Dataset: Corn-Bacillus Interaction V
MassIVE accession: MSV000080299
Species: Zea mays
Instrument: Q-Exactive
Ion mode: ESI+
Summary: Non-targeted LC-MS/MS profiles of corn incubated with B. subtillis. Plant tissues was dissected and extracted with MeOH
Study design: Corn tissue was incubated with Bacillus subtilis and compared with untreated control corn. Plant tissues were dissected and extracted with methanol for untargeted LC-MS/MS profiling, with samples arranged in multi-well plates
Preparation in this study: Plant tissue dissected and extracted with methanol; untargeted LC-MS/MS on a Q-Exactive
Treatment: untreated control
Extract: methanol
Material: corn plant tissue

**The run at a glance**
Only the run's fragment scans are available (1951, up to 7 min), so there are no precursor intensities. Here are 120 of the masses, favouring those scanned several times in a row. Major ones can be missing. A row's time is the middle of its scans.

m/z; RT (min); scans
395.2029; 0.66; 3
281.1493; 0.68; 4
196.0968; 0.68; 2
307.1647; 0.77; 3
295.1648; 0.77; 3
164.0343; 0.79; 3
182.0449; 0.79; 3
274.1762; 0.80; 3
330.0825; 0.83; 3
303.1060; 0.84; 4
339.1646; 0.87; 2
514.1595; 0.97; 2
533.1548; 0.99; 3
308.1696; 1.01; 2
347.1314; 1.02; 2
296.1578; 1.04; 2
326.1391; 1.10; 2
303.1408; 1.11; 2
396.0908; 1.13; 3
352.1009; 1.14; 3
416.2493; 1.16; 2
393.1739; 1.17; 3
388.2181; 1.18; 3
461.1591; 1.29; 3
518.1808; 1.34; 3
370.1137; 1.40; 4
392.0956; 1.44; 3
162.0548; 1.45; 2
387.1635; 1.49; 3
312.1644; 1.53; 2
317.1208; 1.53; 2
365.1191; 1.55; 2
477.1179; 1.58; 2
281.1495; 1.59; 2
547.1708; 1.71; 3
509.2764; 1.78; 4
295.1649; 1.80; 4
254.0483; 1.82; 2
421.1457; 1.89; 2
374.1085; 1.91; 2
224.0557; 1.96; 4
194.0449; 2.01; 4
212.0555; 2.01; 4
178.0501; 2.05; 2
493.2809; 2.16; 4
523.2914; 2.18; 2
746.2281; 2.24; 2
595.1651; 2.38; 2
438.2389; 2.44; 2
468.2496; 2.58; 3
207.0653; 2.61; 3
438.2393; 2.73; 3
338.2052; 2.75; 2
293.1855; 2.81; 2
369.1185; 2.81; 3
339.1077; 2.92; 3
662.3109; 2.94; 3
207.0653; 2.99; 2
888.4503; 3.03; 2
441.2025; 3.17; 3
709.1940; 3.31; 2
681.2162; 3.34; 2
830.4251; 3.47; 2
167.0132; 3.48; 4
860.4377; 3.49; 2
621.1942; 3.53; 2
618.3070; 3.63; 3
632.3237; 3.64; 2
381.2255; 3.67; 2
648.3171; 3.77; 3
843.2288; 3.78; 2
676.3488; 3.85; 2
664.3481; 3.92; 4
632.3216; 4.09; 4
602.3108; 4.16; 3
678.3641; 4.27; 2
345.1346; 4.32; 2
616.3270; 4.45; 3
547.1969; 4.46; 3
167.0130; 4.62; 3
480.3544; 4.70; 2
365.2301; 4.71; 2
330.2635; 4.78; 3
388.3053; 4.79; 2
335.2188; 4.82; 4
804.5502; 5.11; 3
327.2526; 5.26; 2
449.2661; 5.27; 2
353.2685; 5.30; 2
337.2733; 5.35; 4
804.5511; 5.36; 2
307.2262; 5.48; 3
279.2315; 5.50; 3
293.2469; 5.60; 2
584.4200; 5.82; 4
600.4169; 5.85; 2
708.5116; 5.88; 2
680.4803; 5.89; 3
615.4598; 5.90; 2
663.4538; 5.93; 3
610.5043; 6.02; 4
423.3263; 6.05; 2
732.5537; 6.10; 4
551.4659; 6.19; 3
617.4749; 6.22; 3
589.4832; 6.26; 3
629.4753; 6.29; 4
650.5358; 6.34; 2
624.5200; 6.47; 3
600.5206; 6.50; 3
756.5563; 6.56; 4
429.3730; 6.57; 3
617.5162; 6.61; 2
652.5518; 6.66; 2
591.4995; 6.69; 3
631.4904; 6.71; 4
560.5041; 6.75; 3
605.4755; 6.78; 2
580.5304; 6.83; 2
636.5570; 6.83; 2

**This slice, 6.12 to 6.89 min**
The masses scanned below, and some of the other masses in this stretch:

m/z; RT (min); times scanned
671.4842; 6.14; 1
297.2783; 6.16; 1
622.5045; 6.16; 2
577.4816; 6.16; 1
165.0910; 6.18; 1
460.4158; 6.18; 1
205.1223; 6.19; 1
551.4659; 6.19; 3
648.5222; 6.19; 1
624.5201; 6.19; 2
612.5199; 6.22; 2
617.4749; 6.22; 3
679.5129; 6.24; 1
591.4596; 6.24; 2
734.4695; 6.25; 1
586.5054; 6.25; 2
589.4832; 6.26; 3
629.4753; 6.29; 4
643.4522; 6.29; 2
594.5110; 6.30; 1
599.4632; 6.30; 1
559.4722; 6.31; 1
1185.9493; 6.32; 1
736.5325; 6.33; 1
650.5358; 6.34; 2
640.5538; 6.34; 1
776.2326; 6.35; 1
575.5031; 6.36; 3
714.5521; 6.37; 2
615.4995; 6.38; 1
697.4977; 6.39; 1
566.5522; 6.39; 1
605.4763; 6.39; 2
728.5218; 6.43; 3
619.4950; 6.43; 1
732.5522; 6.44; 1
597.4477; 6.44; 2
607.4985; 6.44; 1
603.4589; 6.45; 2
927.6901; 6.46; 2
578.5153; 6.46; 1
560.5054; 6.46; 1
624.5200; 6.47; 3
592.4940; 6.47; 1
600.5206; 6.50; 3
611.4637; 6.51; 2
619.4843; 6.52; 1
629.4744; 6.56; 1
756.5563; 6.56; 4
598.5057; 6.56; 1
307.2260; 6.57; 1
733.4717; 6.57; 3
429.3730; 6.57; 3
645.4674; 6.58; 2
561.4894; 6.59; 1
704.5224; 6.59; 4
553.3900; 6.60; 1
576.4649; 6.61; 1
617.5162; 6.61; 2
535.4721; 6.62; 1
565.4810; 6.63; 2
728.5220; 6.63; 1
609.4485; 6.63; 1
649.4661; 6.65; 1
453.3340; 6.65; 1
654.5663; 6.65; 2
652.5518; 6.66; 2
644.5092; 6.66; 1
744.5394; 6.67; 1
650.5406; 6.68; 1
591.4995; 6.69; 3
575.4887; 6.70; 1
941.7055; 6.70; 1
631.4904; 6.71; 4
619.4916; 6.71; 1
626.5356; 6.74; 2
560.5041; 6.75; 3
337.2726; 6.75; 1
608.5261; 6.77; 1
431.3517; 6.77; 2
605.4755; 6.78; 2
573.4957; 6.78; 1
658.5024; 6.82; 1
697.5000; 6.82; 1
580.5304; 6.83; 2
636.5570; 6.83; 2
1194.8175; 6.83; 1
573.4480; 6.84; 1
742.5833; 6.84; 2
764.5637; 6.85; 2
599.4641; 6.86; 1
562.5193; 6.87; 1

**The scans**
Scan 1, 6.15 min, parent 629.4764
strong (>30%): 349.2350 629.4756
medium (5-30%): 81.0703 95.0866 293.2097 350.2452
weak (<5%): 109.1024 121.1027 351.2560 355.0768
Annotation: Likely formula C37H66O6 ([M+Na]+, ion C37H66NaO6+). This scan alone may not settle the call. Confidence 0.85.
Peak assignments: 629.4756 C37H66NaO6+ (precursor) | 350.2452 C21H34O4+• | 349.2350 C19H34NaO4+ | 81.0703 C6H9+

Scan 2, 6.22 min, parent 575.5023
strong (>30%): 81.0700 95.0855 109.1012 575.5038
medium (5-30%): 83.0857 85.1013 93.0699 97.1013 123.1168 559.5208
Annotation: Likely formula C37H68O5 ([M+H-H2O]+, ion C37H67O4+). Confidence 0.92. Likely class: Glycerolipids.
Peak assignments: 575.5038 C37H67O4+ (precursor) | 123.1168 C9H15+ | 109.1012 C8H13+ | 97.1013 C7H13+ | 95.0855 C7H11+ | 93.0699 C7H9+ | 85.1013 C6H13+ | 83.0857 C6H11+ | 81.0700 C6H9+

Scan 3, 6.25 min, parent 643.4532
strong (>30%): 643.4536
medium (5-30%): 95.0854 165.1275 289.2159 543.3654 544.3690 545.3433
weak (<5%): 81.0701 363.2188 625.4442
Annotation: Best ion formula, uncertain: C37H64NaO7+. Confidence 0.58.
Peak assignments: 643.4536 C37H64NaO7+ (precursor) | 625.4442 C37H62NaO6+ (loss of H2O) | 545.3433 C30H50NaO7+ (loss of C7H14) | 543.3654 C31H52NaO6+ | 363.2188 C21H31O5+ | 289.2159 C19H29O2+ | 165.1275 C11H17O+ | 95.0854 C7H11+ | 81.0701 C6H9+
Possible structures for C37H64O7 [M+Na]+ (probability): Mosinone A, CCCCCCCCCCC=CCCC(O)C1CCC(C(O)CCCCCC(=O)CCCCC2CC(CC(C)=O)C(=O)O2)O1 0.09 | guanacone, CCCCCCCCCCC(O)C1CCC(C2CCC(C(O)CCCCC(=O)CCCCCCCC3=CC(C)OC3=O)O2)O1 0.07 | CCCCCCCCCCCCC(O)C1CCC(C2CCC(C3CCC(CCCCCC(O)CC4=CC(C)OC4=O)O3)O2)O1 0.07 | something else 0.77

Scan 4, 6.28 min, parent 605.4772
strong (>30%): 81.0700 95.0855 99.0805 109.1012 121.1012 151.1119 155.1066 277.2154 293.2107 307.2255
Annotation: Best ion formula, uncertain: C37H65O6+. Confidence 0.86. Likely class: Fatty Acyls.
Peak assignments: 307.2255 C19H31O3+ | 293.2107 C18H29O3+ | 277.2154 C18H29O2+ | 155.1066 C9H15O2+ | 151.1119 C10H15O+ | 121.1012 C9H13+ | 109.1012 C8H13+ | 99.0805 C6H11O+ | 95.0855 C7H11+ | 81.0700 C6H9+

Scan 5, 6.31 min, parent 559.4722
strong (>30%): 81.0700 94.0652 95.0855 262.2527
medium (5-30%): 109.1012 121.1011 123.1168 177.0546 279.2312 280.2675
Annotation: Best ion formula, uncertain: C36H63O4+. This scan alone may not settle the call. Confidence 0.80.
Peak assignments: 279.2312 C18H31O2+ | 177.0546 C10H9O3+ | 123.1168 C9H15+ | 121.1011 C9H13+ | 109.1012 C8H13+ | 95.0855 C7H11+ | 81.0700 C6H9+

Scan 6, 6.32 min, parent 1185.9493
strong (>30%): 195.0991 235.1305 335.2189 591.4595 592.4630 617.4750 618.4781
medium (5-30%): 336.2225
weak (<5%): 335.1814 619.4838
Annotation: Best ion formula, uncertain: C72H129O12+. This ion alone may not settle the call. Much of the strong signal is not assigned to this ion.

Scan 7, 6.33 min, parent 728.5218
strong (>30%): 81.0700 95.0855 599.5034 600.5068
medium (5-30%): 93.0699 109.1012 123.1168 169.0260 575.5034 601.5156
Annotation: Likely CCCCCC=CCC=CCCCCCCCC(=O)OCC(COP(=O)(O)OC)OC(=O)CCCCCCCC=CCC=CCCCCC or a close isomer (C40H71O8P, [M+NH4]+). Confidence 0.72.
Peak assignments: 601.5156 C39H69O4+ | 599.5034 C39H67O4+ | 575.5034 C37H67O4+ | 169.0260 C4H10O5P+ | 123.1168 C9H15+ | 109.1012 C8H13+ | 95.0855 C7H11+ | 93.0699 C7H9+ | 81.0700 C6H9+

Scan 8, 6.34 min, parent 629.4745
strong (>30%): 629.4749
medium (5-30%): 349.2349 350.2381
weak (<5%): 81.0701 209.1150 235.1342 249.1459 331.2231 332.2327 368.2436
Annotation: Best ion formula, uncertain: C37H66NaO6+. Confidence 0.67.
Peak assignments: 629.4749 C37H66NaO6+ (precursor) | 349.2349 C19H34NaO4+ | 331.2231 C19H32NaO3+ | 249.1459 C13H22NaO3+ | 235.1342 C14H19O3+ | 209.1150 C10H18NaO3+ | 81.0701 C6H9+

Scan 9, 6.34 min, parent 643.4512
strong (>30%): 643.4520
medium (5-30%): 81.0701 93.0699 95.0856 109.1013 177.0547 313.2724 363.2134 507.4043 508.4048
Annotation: Fragments with one fitting formula: 109.1013 C8H13+, 95.0856 C7H11+, 93.0699 C7H9+, 81.0701 C6H9+. No confident formula. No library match.

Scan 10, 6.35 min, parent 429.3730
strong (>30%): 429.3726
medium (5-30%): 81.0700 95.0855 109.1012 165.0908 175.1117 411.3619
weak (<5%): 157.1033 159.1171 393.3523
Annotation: Tentatively CCC(CCC(C)C1CCC2C3C(=O)C=C4CC(O)CCC4(C)C3CCC12C)C(C)C or a related isomer (C29H48O2, [M+H]+). Confidence 0.50. Likely class: Steroids and steroid derivatives.
Peak assignments: 429.3726 C29H49O2+ (precursor) | 411.3619 C29H47O+ (loss of H2O) | 393.3523 C29H45+ (loss of 2 H2O) | 175.1117 C12H15O+ | 165.0908 C10H13O2+ | 159.1171 C12H15+ | 109.1012 C8H13+ | 95.0855 C7H11+ | 81.0700 C6H9+
Possible structures for C29H48O2 [M+H]+ (probability): CCC(CCC(C)C1CCC2C3C(=O)C=C4CC(O)CCC4(C)C3CCC12C)C(C)C 0.24 | 6alpha-hydroxystigmast-4-en-3-one, CCC(CCC(C)C1CCC2C3CC(O)C4=CC(=O)CCC4(C)C3CCC12C)C(C)C 0.10 | CCC(CCC(C)C1CCC2C3C(C=O)=C4CC(O)CCC4(C)C3CCC12C)C(C)C 0.05 | something else 0.61

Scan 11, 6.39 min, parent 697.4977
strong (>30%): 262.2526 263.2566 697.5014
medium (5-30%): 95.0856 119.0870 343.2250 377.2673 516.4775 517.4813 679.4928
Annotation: Fragments with one fitting formula: 95.0856 C7H11+. No confident formula. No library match.

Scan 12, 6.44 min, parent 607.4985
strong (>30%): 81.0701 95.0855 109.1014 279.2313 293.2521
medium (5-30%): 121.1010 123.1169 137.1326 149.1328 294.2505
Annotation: Fragments with one fitting formula: 149.1328 C11H17+, 137.1326 C10H17+, 123.1169 C9H15+, 121.1010 C9H13+, 109.1014 C8H13+, 95.0855 C7H11+, 81.0701 C6H9+. No confident formula. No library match.

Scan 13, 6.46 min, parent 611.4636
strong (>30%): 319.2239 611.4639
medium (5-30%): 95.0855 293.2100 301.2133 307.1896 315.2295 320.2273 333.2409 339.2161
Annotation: Likely formula C37H64O5 ([M+Na]+, ion C37H64NaO5+). This scan alone may not settle the call. Confidence 0.75.
Peak assignments: 611.4639 C37H64NaO5+ (precursor) | 319.2239 C18H32NaO3+ | 315.2295 C19H32NaO2+ | 301.2133 C18H30NaO2+ | 95.0855 C7H11+

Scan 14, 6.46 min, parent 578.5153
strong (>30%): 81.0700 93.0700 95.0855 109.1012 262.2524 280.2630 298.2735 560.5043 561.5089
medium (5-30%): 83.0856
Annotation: Best ion formula, uncertain: C36H68NO4+. This ion alone may not settle the call. Confidence 0.71.
Peak assignments: 561.5089 C36H67NO3+• | 560.5043 C36H66NO3+ (loss of H2O) | 298.2735 C18H36NO2+ | 280.2630 C18H34NO+ | 262.2524 C18H32N+ | 109.1012 C8H13+ | 95.0855 C7H11+ | 93.0700 C7H9+ | 83.0856 C6H11+ | 81.0700 C6H9+

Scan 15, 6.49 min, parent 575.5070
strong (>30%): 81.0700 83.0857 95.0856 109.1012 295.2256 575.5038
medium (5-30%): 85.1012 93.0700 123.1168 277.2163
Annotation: Likely formula C37H68O5 ([M+H-H2O]+, ion C37H67O4+). Confidence 0.91.
Peak assignments: 575.5038 C37H67O4+ (precursor) | 295.2256 C18H31O3+ | 277.2163 C18H29O2+ | 123.1168 C9H15+ | 109.1012 C8H13+ | 95.0856 C7H11+ | 93.0700 C7H9+ | 85.1012 C6H13+ | 83.0857 C6H11+ | 81.0700 C6H9+

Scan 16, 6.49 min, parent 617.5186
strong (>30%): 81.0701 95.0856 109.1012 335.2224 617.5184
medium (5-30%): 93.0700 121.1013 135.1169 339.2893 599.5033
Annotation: Best ion formula, uncertain: C39H69O5+. Confidence 0.70.
Peak assignments: 617.5184 C39H69O5+ (precursor) | 599.5033 C39H67O4+ (loss of H2O) | 339.2893 C21H39O3+ | 335.2224 C20H31O4+ | 135.1169 C10H15+ | 121.1013 C9H13+ | 109.1012 C8H13+ | 95.0856 C7H11+ | 93.0700 C7H9+ | 81.0701 C6H9+

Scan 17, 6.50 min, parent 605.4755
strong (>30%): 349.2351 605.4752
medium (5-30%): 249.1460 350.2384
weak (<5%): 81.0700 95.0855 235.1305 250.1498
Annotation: Best ion formula, uncertain: C35H66NaO6+. Confidence 0.62.
Peak assignments: 605.4752 C35H66NaO6+ (precursor) | 349.2351 C19H34NaO4+ | 249.1460 C13H22NaO3+ | 235.1305 C12H20NaO3+ | 95.0855 C7H11+

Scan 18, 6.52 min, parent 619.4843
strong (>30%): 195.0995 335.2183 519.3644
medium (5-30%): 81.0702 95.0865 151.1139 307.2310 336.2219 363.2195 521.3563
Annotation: Fragments with one fitting formula: 95.0865 C7H11+, 81.0702 C6H9+. No confident formula. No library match.

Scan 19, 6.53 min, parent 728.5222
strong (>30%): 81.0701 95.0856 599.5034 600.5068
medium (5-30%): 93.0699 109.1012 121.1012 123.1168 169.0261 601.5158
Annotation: Best ion formula, uncertain: C40H75NO8P+. Confidence 0.79.
Peak assignments: 601.5158 C39H69O4+ | 599.5034 C39H67O4+ | 169.0261 C4H10O5P+ | 123.1168 C9H15+ | 121.1012 C9H13+ | 109.1012 C8H13+ | 95.0856 C7H11+ | 93.0699 C7H9+ | 81.0701 C6H9+

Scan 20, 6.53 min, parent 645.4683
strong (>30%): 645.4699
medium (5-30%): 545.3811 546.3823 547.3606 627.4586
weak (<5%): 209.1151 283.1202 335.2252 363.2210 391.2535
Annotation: Best ion formula, uncertain: C37H66NaO7+. This scan alone may not settle the call. Confidence 0.81.
Peak assignments: 645.4699 C37H66NaO7+ (precursor) | 627.4586 C37H64NaO6+ (loss of H2O) | 547.3606 C30H52NaO7+ (loss of C7H14) | 545.3811 C31H54NaO6+ | 209.1151 C10H18NaO3+
Possible structures for C37H66O7 [M+Na]+ (probability): Bullatacin, CCCCCCCCCCC(O)C1CCC(C2CCC(C(O)CCCCCCCCCCC(O)CC3=CC(C)OC3=O)O2)O1 0.18 | Squamocin, CCCCCCC(O)CCCC(O)C1CCC(C2CCC(C(O)CCCCCCCCCCCCC3=CC(C)OC3=O)O2)O1 0.05 | Squamostatin-D, CCCCCCCCCCC(O)C1CCC(C(O)CCC(O)C2CCC(CCCCCCCCCC3=CC(C)OC3=O)O2)O1 0.04 | something else 0.73

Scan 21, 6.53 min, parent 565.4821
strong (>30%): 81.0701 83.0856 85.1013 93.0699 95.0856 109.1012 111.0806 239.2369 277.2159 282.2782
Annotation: Fragments with one fitting formula: 109.1012 C8H13+, 95.0856 C7H11+, 93.0699 C7H9+, 85.1013 C6H13+, 83.0856 C6H11+, 81.0701 C6H9+. No confident formula. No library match.

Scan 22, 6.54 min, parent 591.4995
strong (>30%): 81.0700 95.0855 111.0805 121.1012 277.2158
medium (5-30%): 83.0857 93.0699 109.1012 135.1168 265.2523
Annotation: Formula candidates: C37H67O5+ 0.73. If C37H67O5+: peaks explained: 277.2158 C18H29O2+, 265.2523 C18H33O+, 135.1168 C10H15+, 121.1012 C9H13+, 111.0805 C7H11O+, 109.1012 C8H13+, 95.0855 C7H11+, 93.0699 C7H9+, 83.0857 C6H11+, 81.0700 C6H9+. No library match.

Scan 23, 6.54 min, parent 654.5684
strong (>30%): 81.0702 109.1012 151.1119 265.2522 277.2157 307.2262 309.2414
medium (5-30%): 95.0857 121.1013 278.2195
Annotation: Best ion formula, uncertain: C39H76NO6+.
Peak assignments: 309.2414 C19H33O3+ | 307.2262 C19H31O3+ | 277.2157 C18H29O2+ | 265.2522 C18H33O+ | 151.1119 C10H15O+ | 121.1013 C9H13+ | 109.1012 C8H13+ | 95.0857 C7H11+ | 81.0702 C6H9+

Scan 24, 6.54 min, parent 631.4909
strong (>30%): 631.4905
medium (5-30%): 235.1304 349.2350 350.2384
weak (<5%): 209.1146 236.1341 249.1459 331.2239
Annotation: Likely formula C37H68O6 ([M+Na]+, ion C37H68NaO6+). Confidence 0.75.
Peak assignments: 631.4905 C37H68NaO6+ (precursor) | 349.2350 C19H34NaO4+ | 249.1459 C13H22NaO3+ | 235.1304 C12H20NaO3+ | 209.1146 C10H18NaO3+

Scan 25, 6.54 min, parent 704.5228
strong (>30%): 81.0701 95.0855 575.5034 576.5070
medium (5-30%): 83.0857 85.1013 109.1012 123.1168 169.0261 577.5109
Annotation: Tentatively CCCCCC=CCC=CCCCCCCCC(=O)OC(COC(=O)CCCCCCCCCCCCCCC)COP(=O)(O)OC or a related isomer (C38H71O8P, [M+NH4]+). Confidence 0.54. Likely class: Glycerophospholipids.
Peak assignments: 575.5034 C37H67O4+ | 169.0261 C4H10O5P+ | 123.1168 C9H15+ | 109.1012 C8H13+ | 95.0855 C7H11+ | 85.1013 C6H13+ | 83.0857 C6H11+ | 81.0701 C6H9+

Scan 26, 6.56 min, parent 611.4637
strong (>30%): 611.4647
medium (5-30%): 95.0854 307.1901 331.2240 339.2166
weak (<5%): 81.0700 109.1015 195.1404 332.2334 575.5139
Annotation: Fragments with one fitting formula: 109.1015 C8H13+, 95.0854 C7H11+, 81.0700 C6H9+. No confident formula. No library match.

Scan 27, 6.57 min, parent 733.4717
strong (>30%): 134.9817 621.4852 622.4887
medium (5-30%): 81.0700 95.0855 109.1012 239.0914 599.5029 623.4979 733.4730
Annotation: Fragments with one fitting formula: 109.1012 C8H13+, 95.0855 C7H11+, 81.0700 C6H9+. No confident formula. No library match.

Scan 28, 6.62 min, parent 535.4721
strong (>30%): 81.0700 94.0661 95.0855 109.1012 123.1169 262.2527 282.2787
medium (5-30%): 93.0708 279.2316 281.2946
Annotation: Best ion formula, uncertain: C34H63O4+. This scan alone may not settle the call.

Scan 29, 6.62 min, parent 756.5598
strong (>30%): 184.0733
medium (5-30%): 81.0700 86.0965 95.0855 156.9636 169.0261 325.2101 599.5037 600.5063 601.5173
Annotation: Fragments with one fitting formula: 95.0855 C7H11+, 86.0965 C5H12N+, 81.0700 C6H9+. Formula candidates: C40H79NNaO10+ 0.19. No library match.

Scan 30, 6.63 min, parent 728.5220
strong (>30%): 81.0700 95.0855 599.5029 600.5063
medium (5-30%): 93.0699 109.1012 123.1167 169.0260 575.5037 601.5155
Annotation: Likely CCCCCC=CCC=CCCCCCCCC(=O)OCC(COP(=O)(O)OC)OC(=O)CCCCCCCC=CCC=CCCCCC or a close isomer (C40H71O8P, [M+NH4]+). Confidence 0.72.
Peak assignments: 601.5155 C39H69O4+ | 599.5029 C39H67O4+ | 575.5037 C37H67O4+ | 169.0260 C4H10O5P+ | 123.1167 C9H15+ | 109.1012 C8H13+ | 95.0855 C7H11+ | 93.0699 C7H9+ | 81.0700 C6H9+

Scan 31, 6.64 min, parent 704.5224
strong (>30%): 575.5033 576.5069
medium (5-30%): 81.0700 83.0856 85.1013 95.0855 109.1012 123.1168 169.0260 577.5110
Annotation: Likely formula C38H71O8P ([M+NH4]+, ion C38H75NO8P+). Confidence 0.97. Likely class: Glycerophospholipids.
Peak assignments: 575.5033 C37H67O4+ | 169.0260 C4H10O5P+ | 123.1168 C9H15+ | 109.1012 C8H13+ | 95.0855 C7H11+ | 85.1013 C6H13+ | 83.0856 C6H11+ | 81.0700 C6H9+

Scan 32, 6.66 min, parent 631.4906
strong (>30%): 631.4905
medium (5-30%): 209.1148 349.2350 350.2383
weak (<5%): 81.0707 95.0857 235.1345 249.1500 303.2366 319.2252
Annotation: Best ion formula, uncertain: C37H68NaO6+.
Peak assignments: 631.4905 C37H68NaO6+ (precursor) | 349.2350 C19H34NaO4+ | 249.1500 C15H21O3+ | 209.1148 C10H18NaO3+ | 95.0857 C7H11+ | 81.0707 C6H9+

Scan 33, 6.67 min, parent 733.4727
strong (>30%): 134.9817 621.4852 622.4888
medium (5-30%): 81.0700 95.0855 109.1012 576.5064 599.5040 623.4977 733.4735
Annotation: Tentatively CCCCCC=CCC=CCCCCCCCC(=O)OCC(COP(=O)(O)OC)OC(=O)CCCCCCCC=CCC=CCCCCC or a related isomer (C40H71O8P, [M+Na]+). This scan alone may not settle the call. Confidence 0.53.
Peak assignments: 733.4735 C40H71NaO8P+ (precursor) | 623.4977 C39H68NaO4+ | 134.9817 CH5NaO4P+ | 109.1012 C8H13+ | 95.0855 C7H11+ | 81.0700 C6H9+

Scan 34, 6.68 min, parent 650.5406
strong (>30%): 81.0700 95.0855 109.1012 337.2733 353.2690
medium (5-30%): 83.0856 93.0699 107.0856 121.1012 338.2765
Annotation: Fragments with one fitting formula: 121.1012 C9H13+, 109.1012 C8H13+, 107.0856 C8H11+, 95.0855 C7H11+, 93.0699 C7H9+, 83.0856 C6H11+, 81.0700 C6H9+. No confident formula. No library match.

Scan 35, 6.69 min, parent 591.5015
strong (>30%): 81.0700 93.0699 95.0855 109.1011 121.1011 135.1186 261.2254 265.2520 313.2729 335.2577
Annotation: Best ion formula, uncertain: C37H67O5+. This scan alone may not settle the call. Confidence 0.70.
Peak assignments: 335.2577 C21H35O3+ | 313.2729 C19H37O3+ | 265.2520 C18H33O+ | 121.1011 C9H13+ | 109.1011 C8H13+ | 95.0855 C7H11+ | 93.0699 C7H9+ | 81.0700 C6H9+

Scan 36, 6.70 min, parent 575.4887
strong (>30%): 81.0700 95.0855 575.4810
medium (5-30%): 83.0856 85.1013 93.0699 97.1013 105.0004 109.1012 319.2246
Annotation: Fragments with one fitting formula: 109.1012 C8H13+, 97.1013 C7H13+, 95.0855 C7H11+, 93.0699 C7H9+, 85.1013 C6H13+, 83.0856 C6H11+, 81.0700 C6H9+. No confident formula. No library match.

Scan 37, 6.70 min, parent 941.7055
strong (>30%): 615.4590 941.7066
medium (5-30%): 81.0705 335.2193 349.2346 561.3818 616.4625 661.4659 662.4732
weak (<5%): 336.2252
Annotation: Fragments with one fitting formula: 81.0705 C6H9+. No confident formula. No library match.

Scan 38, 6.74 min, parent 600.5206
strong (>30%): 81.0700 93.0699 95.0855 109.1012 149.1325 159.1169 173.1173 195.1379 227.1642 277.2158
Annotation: Best ion formula, uncertain: C35H70NO6+. Confidence 0.59.
Peak assignments: 277.2158 C18H29O2+ | 227.1642 C13H23O3+ | 195.1379 C12H19O2+ | 173.1173 C9H17O3+ | 159.1169 C12H15+ | 149.1325 C11H17+ | 109.1012 C8H13+ | 95.0855 C7H11+ | 93.0699 C7H9+ | 81.0700 C6H9+

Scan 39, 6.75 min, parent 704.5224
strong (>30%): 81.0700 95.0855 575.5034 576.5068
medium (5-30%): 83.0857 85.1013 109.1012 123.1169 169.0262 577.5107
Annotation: Likely formula C38H71O8P ([M+NH4]+, ion C38H75NO8P+). Confidence 0.97. Likely class: Glycerophospholipids.
Peak assignments: 575.5034 C37H67O4+ | 169.0262 C4H10O5P+ | 123.1169 C9H15+ | 109.1012 C8H13+ | 95.0855 C7H11+ | 85.1013 C6H13+ | 83.0857 C6H11+ | 81.0700 C6H9+

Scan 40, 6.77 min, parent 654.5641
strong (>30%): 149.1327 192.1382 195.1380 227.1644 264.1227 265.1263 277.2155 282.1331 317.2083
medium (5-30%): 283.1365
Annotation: Best ion formula, uncertain: C39H76NO6+. This scan alone may not settle the call.

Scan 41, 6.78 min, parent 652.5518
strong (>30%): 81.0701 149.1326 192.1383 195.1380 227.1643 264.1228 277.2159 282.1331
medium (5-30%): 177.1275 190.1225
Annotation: Formula candidates: C39H74NO6+ 0.62. If right, neutral C39H70O6, [M+NH4]+. If C39H74NO6+: assigned product ions: 282.1331 C14H20NO5+, 277.2159 C18H29O2+, 264.1228 C14H18NO4+, 227.1643 C13H23O3+, 195.1380 C12H19O2+, 192.1383 C12H18NO+, 190.1225 C12H16NO+, 177.1275 C12H17O+, 149.1326 C11H17+, 81.0701 C6H9+. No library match.

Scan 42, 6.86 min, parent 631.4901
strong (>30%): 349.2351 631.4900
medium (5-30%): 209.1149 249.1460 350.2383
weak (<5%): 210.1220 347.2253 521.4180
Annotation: Likely formula C37H68O6 ([M+Na]+, ion C37H68NaO6+). Confidence 0.73.
Peak assignments: 631.4900 C37H68NaO6+ (precursor) | 349.2351 C19H34NaO4+ | 249.1460 C13H22NaO3+ | 209.1149 C10H18NaO3+

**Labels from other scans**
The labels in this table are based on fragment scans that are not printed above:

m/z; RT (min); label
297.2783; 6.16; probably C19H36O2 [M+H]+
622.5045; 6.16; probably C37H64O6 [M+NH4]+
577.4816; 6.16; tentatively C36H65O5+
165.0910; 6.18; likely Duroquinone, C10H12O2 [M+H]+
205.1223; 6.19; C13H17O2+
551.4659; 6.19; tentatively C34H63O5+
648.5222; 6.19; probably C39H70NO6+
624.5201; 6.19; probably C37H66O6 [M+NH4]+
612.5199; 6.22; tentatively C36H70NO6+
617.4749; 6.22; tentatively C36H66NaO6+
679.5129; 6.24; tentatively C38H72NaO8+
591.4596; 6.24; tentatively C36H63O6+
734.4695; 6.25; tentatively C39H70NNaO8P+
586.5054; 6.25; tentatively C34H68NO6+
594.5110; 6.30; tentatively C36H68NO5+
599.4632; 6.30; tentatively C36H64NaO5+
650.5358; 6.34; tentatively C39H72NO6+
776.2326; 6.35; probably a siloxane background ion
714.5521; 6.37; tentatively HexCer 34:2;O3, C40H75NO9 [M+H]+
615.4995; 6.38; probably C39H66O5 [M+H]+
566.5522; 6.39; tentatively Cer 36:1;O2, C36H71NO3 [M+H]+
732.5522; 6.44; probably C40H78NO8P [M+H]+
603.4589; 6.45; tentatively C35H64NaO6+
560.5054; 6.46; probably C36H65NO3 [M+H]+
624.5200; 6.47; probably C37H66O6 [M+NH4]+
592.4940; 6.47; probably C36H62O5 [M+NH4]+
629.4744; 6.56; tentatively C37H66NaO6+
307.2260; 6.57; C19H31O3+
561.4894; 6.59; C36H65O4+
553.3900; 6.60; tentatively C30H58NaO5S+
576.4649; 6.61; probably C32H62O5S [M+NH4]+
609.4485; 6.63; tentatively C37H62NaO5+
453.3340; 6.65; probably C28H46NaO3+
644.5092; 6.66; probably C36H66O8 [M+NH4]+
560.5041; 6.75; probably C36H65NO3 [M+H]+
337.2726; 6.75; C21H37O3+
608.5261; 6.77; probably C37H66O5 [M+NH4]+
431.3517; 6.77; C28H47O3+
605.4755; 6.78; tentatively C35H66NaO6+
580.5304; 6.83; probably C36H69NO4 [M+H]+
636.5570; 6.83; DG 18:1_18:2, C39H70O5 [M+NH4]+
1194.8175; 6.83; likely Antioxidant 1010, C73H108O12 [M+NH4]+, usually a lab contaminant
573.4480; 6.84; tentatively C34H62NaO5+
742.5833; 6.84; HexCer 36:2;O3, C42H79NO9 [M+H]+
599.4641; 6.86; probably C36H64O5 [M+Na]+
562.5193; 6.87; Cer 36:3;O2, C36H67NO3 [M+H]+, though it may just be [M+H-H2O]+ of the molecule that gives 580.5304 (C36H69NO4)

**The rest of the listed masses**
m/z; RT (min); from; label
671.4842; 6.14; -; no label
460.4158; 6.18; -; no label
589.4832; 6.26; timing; probably [M+H-H2O]+ of the molecule that gives 624.5201 (C37H66O6)
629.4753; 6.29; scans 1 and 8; probably C37H66O6 [M+Na]+
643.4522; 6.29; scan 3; tentatively C37H64NaO7+
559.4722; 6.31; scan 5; tentatively C36H63O4+
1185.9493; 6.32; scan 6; tentatively C72H129O12+ (the spectrum may be mixed)
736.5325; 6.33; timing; probably [M+Na]+ of the molecule that gives 714.5521 (tentatively HexCer 34:2;O3)
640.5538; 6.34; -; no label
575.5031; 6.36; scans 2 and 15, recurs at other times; probably C37H68O5 [M+H-H2O]+ (perhaps background, or a peak's tail)
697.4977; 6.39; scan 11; no label
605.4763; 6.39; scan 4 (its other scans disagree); tentatively C37H65O6+
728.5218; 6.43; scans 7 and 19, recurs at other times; likely CCCCCC=CCC=CCCCCCCCC(=O)OCC(COP(=O)(O)OC)OC(=O)CCCCCCCC=CCC=CCCCCC or an isomer, C40H71O8P [M+NH4]+ (perhaps background, or a peak's tail)
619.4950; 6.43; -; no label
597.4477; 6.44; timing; probably [M+Na]+ of the molecule that gives 592.4940 (C36H62O5)
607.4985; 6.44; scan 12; no label
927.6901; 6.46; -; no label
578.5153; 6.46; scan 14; tentatively C36H68NO4+
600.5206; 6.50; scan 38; tentatively C35H70NO6+
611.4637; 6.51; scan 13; probably C37H64O5 [M+Na]+
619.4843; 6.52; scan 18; no label
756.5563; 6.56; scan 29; no label
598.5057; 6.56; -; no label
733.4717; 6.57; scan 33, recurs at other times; tentatively CCCCCC=CCC=CCCCCCCCC(=O)OCC(COP(=O)(O)OC)OC(=O)CCCCCCCC=CCC=CCCCCC or an isomer, C40H71O8P [M+Na]+ (perhaps background, or a peak's tail)
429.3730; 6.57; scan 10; tentatively CCC(CCC(C)C1CCC2C3C(=O)C=C4CC(O)CCC4(C)C3CCC12C)C(C)C or an isomer, C29H48O2 [M+H]+
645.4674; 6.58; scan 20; tentatively C37H66NaO7+
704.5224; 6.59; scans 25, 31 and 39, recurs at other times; tentatively CCCCCC=CCC=CCCCCCCCC(=O)OC(COC(=O)CCCCCCCCCCCCCCC)COP(=O)(O)OC or an isomer, C38H71O8P [M+NH4]+ (perhaps background, or a peak's tail)
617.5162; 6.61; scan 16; tentatively C39H69O5+
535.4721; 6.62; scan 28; tentatively C34H63O4+
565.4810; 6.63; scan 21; no label
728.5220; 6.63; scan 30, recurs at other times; likely CCCCCC=CCC=CCCCCCCCC(=O)OCC(COP(=O)(O)OC)OC(=O)CCCCCCCC=CCC=CCCCCC or an isomer, C40H71O8P [M+NH4]+ (perhaps background, or a peak's tail)
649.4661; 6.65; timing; probably [M+Na]+ of the molecule that gives 644.5092 (C36H66O8)
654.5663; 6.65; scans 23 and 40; tentatively C39H76NO6+
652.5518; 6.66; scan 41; no label
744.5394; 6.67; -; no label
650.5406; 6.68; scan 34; no label
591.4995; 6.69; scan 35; tentatively C37H67O5+
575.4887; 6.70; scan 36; no label
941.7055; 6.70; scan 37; no label
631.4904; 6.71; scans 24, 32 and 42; probably C37H68O6 [M+Na]+
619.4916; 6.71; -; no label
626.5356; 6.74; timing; probably [M+NH4]+ of the molecule that gives 631.4904 (C37H68O6)
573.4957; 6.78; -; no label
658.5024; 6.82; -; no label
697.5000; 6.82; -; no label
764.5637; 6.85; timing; probably [M+Na]+ of the molecule that gives 742.5833 (HexCer 36:2;O3)

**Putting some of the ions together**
- At 6.19 min, 2 masses probably come from one molecule, C37H66O6: 624.5201 [M+NH4]+ and 589.4832 [M+H-H2O]+.
- At 6.37 min, 2 masses probably come from one molecule, tentatively HexCer 34:2;O3 (C40H75NO9): 714.5521 [M+H]+ and 736.5325 [M+Na]+.
- At 6.47 min, 2 masses probably come from one molecule, C36H62O5: 592.4940 [M+NH4]+ and 597.4477 [M+Na]+.
- At 6.66 min, 2 masses probably come from one molecule, C36H66O8: 644.5092 [M+NH4]+ and 649.4661 [M+Na]+.
- At 6.71 min, 2 masses probably come from one molecule, C37H68O6: 631.4904 [M+Na]+ and 626.5356 [M+NH4]+.
- At 6.84 min, 2 masses probably come from one molecule, HexCer 36:2;O3 (C42H79NO9): 742.5833 [M+H]+ and 764.5637 [M+Na]+.